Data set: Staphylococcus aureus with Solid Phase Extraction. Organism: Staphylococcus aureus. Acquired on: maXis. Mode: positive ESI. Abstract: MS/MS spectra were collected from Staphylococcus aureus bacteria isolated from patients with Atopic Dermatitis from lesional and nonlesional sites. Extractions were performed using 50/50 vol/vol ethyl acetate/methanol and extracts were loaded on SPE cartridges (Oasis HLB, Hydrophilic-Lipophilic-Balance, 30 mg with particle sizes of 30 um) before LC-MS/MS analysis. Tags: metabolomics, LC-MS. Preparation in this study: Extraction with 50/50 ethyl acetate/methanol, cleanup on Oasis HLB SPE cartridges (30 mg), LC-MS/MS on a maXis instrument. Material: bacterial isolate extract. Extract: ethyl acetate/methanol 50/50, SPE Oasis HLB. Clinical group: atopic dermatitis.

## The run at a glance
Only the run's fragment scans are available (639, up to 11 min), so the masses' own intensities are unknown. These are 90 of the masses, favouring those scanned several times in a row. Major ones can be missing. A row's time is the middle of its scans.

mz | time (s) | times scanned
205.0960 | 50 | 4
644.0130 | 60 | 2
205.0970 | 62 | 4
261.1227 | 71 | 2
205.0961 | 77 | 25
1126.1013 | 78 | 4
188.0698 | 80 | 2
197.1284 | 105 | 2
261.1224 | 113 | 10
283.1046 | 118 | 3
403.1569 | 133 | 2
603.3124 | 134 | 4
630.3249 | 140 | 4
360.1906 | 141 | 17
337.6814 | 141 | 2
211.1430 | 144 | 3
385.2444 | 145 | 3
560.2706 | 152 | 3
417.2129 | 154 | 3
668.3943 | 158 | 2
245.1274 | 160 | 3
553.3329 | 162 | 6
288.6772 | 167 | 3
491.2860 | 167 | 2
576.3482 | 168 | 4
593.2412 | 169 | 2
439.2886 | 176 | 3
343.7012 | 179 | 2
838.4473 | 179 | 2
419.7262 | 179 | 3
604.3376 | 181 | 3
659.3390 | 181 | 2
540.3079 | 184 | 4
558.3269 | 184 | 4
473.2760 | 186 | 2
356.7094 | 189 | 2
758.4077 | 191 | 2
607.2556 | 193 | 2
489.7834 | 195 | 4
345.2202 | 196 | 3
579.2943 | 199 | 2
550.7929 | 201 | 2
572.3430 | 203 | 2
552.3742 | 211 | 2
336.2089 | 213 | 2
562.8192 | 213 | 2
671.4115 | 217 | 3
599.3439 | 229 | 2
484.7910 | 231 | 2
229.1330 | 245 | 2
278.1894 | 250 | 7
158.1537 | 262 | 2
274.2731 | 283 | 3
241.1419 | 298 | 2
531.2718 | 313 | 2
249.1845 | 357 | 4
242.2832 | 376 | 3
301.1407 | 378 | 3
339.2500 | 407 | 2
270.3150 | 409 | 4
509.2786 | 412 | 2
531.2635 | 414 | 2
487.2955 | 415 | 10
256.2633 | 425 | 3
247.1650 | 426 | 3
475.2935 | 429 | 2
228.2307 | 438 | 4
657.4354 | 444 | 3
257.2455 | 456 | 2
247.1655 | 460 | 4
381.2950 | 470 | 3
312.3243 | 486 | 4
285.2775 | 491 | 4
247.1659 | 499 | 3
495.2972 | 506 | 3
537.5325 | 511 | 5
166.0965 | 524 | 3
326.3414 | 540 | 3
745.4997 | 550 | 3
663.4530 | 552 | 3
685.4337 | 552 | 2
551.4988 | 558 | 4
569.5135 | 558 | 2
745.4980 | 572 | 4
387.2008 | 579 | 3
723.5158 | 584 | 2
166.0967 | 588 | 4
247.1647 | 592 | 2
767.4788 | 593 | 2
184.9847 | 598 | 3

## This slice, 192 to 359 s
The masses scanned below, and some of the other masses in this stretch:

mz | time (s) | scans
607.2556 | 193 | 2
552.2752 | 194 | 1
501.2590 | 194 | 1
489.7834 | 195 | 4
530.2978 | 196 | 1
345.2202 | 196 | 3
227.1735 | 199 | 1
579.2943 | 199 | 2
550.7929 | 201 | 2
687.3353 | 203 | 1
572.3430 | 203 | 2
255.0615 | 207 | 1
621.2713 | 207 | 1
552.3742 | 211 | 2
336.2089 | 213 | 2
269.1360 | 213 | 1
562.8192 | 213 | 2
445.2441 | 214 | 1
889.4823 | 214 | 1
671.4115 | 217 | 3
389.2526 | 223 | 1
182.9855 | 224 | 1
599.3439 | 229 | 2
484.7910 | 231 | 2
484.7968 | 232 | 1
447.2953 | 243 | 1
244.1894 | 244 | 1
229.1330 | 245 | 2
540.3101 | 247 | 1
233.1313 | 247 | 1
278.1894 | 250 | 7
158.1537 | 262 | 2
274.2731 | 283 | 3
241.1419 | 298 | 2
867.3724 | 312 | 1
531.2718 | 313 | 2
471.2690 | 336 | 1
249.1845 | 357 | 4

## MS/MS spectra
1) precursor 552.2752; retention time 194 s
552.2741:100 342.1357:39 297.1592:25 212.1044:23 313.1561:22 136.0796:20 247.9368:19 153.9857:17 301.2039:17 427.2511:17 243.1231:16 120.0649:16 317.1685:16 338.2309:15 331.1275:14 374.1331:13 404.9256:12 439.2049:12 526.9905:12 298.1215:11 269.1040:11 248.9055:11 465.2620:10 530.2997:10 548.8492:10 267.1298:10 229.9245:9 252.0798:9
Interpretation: Likely formula C27H39N5O6 ([M+Na]+, ion C27H39N5NaO6+). This scan alone may not settle the call. Confidence 0.78.
Peak assignments: 120.0649 C4H10NO3+; 301.2039 C17H25N4O+; 552.2741 precursor
Candidates for C27H39N5O6 [M+Na]+, with the chance of each: 35% CCC(C)C(NC(=O)C1CCCN1C(=O)C(Cc1ccccc1)NC(=O)C1CCCN1C(=O)CN)C(=O)O; 8% CC(C)CC(NC(=O)C1CCCN1C(=O)C(Cc1ccccc1)NC(=O)C1CCCN1C(=O)CN)C(=O)O; 57% other

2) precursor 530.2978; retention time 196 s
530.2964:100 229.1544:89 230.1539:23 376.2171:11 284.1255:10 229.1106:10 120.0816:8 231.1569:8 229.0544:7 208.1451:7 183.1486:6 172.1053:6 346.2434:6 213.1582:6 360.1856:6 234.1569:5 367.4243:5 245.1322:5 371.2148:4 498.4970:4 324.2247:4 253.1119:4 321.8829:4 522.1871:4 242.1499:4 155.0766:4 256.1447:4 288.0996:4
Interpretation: [M+H]+ of C27H39N5O6; a weak lead is CCC(C)C(NC(=O)C1CCCN1C(=O)CNC(=O)C1CCCN1C(=O)C(N)Cc1ccccc1)C(=O)O or something close to it. This scan alone may not settle the call. Confidence 0.52.
Peak assignments: 120.0816 C8H10N+; 183.1486 C10H19N2O+; 213.1582 C11H21N2O2+; 229.0544 C7H9N4O5+; 229.1544 C11H21N2O3+; 230.1539 C15H20NO+; 242.1499 C11H20N3O3+; 245.1322 C19H17+; 253.1119 C7H17N4O6+; 346.2434 C15H32N5O4+; 360.1856 C14H26N5O6+; 371.2148 C18H31N2O6+; 376.2171 C15H30N5O6+; 530.2964 precursor
Candidates for C27H39N5O6 [M+H]+, with the chance of each: 33% CCC(C)C(NC(=O)C1CCCN1C(=O)CNC(=O)C1CCCN1C(=O)C(N)Cc1ccccc1)C(=O)O; 7% CC(C)CC(NC(=O)C1CCCN1C(=O)CNC(=O)C1CCCN1C(=O)C(N)Cc1ccccc1)C(=O)O (in silico); 3% CCC(C)C(NC(=O)C1CCCN1C(=O)C(Cc1ccccc1)NC(=O)C1CCCN1C(=O)CN)C(=O)O; 57% other

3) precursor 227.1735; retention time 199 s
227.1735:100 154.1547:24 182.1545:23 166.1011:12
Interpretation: Ion formula C12H23N2O2+; adduct and structure open. This scan alone may not settle the call.

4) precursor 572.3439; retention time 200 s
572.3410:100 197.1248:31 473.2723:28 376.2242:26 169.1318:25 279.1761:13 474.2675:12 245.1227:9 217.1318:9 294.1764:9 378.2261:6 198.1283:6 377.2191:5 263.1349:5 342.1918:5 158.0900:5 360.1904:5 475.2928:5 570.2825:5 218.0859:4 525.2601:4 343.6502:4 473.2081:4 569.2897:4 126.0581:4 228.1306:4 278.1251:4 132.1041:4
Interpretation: [M+H]+ of C30H45N5O6; a weak lead is CC(C)CC(NC(=O)C(Cc1ccccc1)NC(=O)C1CCCN1C(=O)C1CCCN1C(=O)C(N)C(C)C)C(=O)O or something close to it. This scan alone may not settle the call. Confidence 0.51.
Peak assignments: 158.0900 C6H12N3O2+; 169.1318 C9H17N2O+; 197.1248 C5H17N4O4+; 217.1318 C13H17N2O+; 218.0859 C6H12N5O4+; 228.1306 C5H18N5O5+; 245.1227 C9H17N4O4+; 263.1349 C9H19N4O5+; 294.1764 C10H24N5O5+; 473.2723 C25H37N4O5+ (C5H9NO lost); 474.2675 C24H36N5O5+ (C6H10O lost); 475.2928 C25H39N4O5+ (C5H7NO lost); 572.3410 precursor
Candidates for C30H45N5O6 [M+H]+, with the chance of each: 24% CC(C)CC(NC(=O)C(Cc1ccccc1)NC(=O)C1CCCN1C(=O)C1CCCN1C(=O)C(N)C(C)C)C(=O)O; 76% other

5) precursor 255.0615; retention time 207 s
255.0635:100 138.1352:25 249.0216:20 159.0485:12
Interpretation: Ion formula C15H11O4+; adduct and structure open. This scan alone may not settle the call.

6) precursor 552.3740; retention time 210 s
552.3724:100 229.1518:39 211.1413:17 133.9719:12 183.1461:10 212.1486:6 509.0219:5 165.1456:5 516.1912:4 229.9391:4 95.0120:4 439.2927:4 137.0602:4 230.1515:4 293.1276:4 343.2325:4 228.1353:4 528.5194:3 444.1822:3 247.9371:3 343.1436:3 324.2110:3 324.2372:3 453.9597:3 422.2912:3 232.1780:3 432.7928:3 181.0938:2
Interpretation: Tentative composition C28H50N5O6+. Confidence 0.58.
Peak assignments: 95.0120 C5H3O2+; 133.9719 C2NO6+; 137.0602 C8H9O2+; 212.1486 C9H18N5O+; 293.1276 C18H17N2O2+; 324.2110 C13H30N3O6+; 343.2325 C16H31N4O4+; 552.3724 precursor
Candidates for C28H49N5O6 [M+H]+, with the chance of each: 16% CCC(C)C(N)C(=O)N1CCCC1C(=O)NC(C(=O)N1CCCC1C(=O)NC(C(=O)O)C(C)CC)C(C)CC (in silico); 84% other

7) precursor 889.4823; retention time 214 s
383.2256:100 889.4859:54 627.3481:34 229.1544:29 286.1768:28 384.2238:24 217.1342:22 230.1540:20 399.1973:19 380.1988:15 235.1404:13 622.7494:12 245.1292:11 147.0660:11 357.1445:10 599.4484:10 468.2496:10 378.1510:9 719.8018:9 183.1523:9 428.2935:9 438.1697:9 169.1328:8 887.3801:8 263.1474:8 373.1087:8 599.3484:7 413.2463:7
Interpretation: [M+H]+ of C46H64N8O10; a weak lead is CCC(C)C(NC(=O)C1CCCN1C(=O)CNC(=O)C1CCCN1C(=O)C(Cc1ccccc1)NC(=O)C1CCCN1C(=O)C(Cc1ccc(O)cc1)NC(=O)C(N)C(C)C)C(=O)O or something close to it. This scan alone may not settle the call. Confidence 0.50.
Peak assignments: 169.1328 C9H17N2O+; 217.1342 C13H17N2O+; 229.1544 C11H21N2O3+; 230.1540 C15H20NO+; 889.4859 precursor
Candidates for C46H64N8O10 [M+H]+, with the chance of each: 34% CCC(C)C(NC(=O)C1CCCN1C(=O)CNC(=O)C1CCCN1C(=O)C(Cc1ccccc1)NC(=O)C1CCCN1C(=O)C(Cc1ccc(O)cc1)NC(=O)C(N)C(C)C)C(=O)O; 66% other

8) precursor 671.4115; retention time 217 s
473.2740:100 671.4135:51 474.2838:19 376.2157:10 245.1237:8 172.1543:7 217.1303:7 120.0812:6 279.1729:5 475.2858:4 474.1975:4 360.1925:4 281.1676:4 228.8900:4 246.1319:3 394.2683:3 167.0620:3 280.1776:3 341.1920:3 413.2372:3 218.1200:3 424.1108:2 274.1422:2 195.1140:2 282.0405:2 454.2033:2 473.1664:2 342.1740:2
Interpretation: [M+H]+ of C35H54N6O7; a weak lead is CC(C)CC(NC(=O)C(Cc1ccccc1)NC(=O)C1CCCN1C(=O)C1CCCN1C(=O)C(NC(=O)C(N)C(C)C)C(C)C)C(=O)O or something close to it. Confidence 0.55.
Peak assignments: 120.0812 C8H10N+; 172.1543 C7H18N5+; 245.1237 C9H17N4O4+; 279.1729 C20H23O+; 474.1975 C22H28N5O7+; 474.2838 C27H40NO6+; 671.4135 precursor

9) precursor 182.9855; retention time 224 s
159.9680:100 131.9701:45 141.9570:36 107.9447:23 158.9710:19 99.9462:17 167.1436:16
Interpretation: Likely inorganic or metal-containing ion. Confidence 0.80.

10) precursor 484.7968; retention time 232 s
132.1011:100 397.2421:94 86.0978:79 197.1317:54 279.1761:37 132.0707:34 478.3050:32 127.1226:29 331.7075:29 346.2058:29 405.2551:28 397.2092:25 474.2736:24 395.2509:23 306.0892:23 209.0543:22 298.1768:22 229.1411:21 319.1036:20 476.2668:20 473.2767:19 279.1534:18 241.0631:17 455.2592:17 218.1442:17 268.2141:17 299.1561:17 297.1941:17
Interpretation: Low-mass fragments fit 127.1226 C7H15N2+, 86.0978 C5H12N+. Often a marker: 86.0978 (leucine or isoleucine immonium); isomers are possible.

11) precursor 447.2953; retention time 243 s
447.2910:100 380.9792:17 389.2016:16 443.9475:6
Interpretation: Tentative composition C21H44NaO8+. Another ion of the same compound would help confirm this.

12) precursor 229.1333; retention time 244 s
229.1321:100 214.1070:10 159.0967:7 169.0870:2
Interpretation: Likely formula C14H16N2O ([M+H]+, ion C14H17N2O+). This scan alone may not settle the call. Confidence 0.83.

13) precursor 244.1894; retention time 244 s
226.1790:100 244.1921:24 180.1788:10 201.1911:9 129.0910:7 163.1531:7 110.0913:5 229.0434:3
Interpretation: Tentative composition C13H26NO3+. Confidence 0.81.
Peak assignments: 129.0910 C7H13O2+; 226.1790 C13H24NO2+ (H2O lost); 244.1921 precursor

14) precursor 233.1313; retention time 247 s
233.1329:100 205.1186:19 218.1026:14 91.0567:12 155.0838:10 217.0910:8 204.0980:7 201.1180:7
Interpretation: Ion formula C18H17+; adduct and structure open. This scan alone may not settle the call.

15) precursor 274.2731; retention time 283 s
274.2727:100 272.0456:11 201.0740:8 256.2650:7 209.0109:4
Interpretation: Tentative composition C16H36NO2+. This scan alone may not settle the call.

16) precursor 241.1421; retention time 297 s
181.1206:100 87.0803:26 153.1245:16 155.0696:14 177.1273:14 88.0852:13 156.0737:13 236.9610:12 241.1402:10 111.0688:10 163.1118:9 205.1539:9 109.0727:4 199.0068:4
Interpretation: Precursor loses C2H4O2 to 181.1206, CH2O2 + H2O to 177.1273. Low-mass fragments fit 88.0852 C3H10N3+. Candidate ion formulas, none certain: C13H21O4+, score 0.33.

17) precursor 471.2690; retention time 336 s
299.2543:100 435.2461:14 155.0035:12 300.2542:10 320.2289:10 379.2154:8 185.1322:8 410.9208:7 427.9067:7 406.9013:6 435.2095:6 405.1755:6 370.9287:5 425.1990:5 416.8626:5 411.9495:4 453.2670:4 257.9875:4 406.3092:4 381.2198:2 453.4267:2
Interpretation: Likely the lipid LPG 15:0 (C21H43O9P, [M+H]+). This scan alone may not settle the call. Confidence 0.72.
Peak assignments: 185.1322 C14H17+; 299.2543 C18H35O3+; 435.2461 C21H40O7P+ (2 H2O lost)

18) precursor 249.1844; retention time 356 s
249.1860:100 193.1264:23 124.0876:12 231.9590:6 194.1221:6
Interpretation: Tentative composition C16H25O2+. This scan alone may not settle the call.

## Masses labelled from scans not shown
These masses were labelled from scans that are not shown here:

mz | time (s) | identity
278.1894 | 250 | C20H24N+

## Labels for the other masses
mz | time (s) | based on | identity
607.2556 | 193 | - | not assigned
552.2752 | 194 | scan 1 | probably C27H39N5O6 [M+Na]+
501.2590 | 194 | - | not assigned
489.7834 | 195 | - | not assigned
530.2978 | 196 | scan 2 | tentatively CCC(C)C(NC(=O)C1CCCN1C(=O)CNC(=O)C1CCCN1C(=O)C(N)Cc1ccccc1)C(=O)O or an isomer, C27H39N5O6 [M+H]+
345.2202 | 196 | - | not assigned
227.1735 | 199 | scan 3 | probably C12H23N2O2+
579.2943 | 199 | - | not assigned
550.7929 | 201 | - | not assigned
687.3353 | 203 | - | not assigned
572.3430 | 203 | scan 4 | tentatively CC(C)CC(NC(=O)C(Cc1ccccc1)NC(=O)C1CCCN1C(=O)C1CCCN1C(=O)C(N)C(C)C)C(=O)O or an isomer, C30H45N5O6 [M+H]+
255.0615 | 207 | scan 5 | probably C15H11O4+
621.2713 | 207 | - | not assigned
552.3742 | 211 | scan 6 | tentatively C28H50N5O6+
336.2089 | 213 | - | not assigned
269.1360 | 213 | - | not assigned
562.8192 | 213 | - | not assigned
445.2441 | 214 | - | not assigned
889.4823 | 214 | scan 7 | tentatively CCC(C)C(NC(=O)C1CCCN1C(=O)CNC(=O)C1CCCN1C(=O)C(Cc1ccccc1)NC(=O)C1CCCN1C(=O)C(Cc1ccc(O)cc1)NC(=O)C(N)C(C)C)C(=O)O or an isomer, C46H64N8O10 [M+H]+
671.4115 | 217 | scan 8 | tentatively CC(C)CC(NC(=O)C(Cc1ccccc1)NC(=O)C1CCCN1C(=O)C1CCCN1C(=O)C(NC(=O)C(N)C(C)C)C(C)C)C(=O)O or an isomer, C35H54N6O7 [M+H]+
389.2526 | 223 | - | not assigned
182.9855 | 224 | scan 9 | probably an inorganic or metal-containing ion
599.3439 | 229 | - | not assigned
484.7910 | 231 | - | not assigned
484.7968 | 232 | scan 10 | not assigned
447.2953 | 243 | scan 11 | tentatively C21H44NaO8+
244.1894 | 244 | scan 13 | tentatively C13H26NO3+
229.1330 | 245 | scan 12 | probably C14H16N2O [M+H]+
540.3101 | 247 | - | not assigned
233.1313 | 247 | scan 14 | probably C18H17+
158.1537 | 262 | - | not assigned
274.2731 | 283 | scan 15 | tentatively C16H36NO2+
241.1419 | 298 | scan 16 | not assigned
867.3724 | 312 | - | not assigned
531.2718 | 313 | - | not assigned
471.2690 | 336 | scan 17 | likely LPG 15:0, C21H43O9P [M+H]+
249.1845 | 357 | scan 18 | tentatively C16H25O2+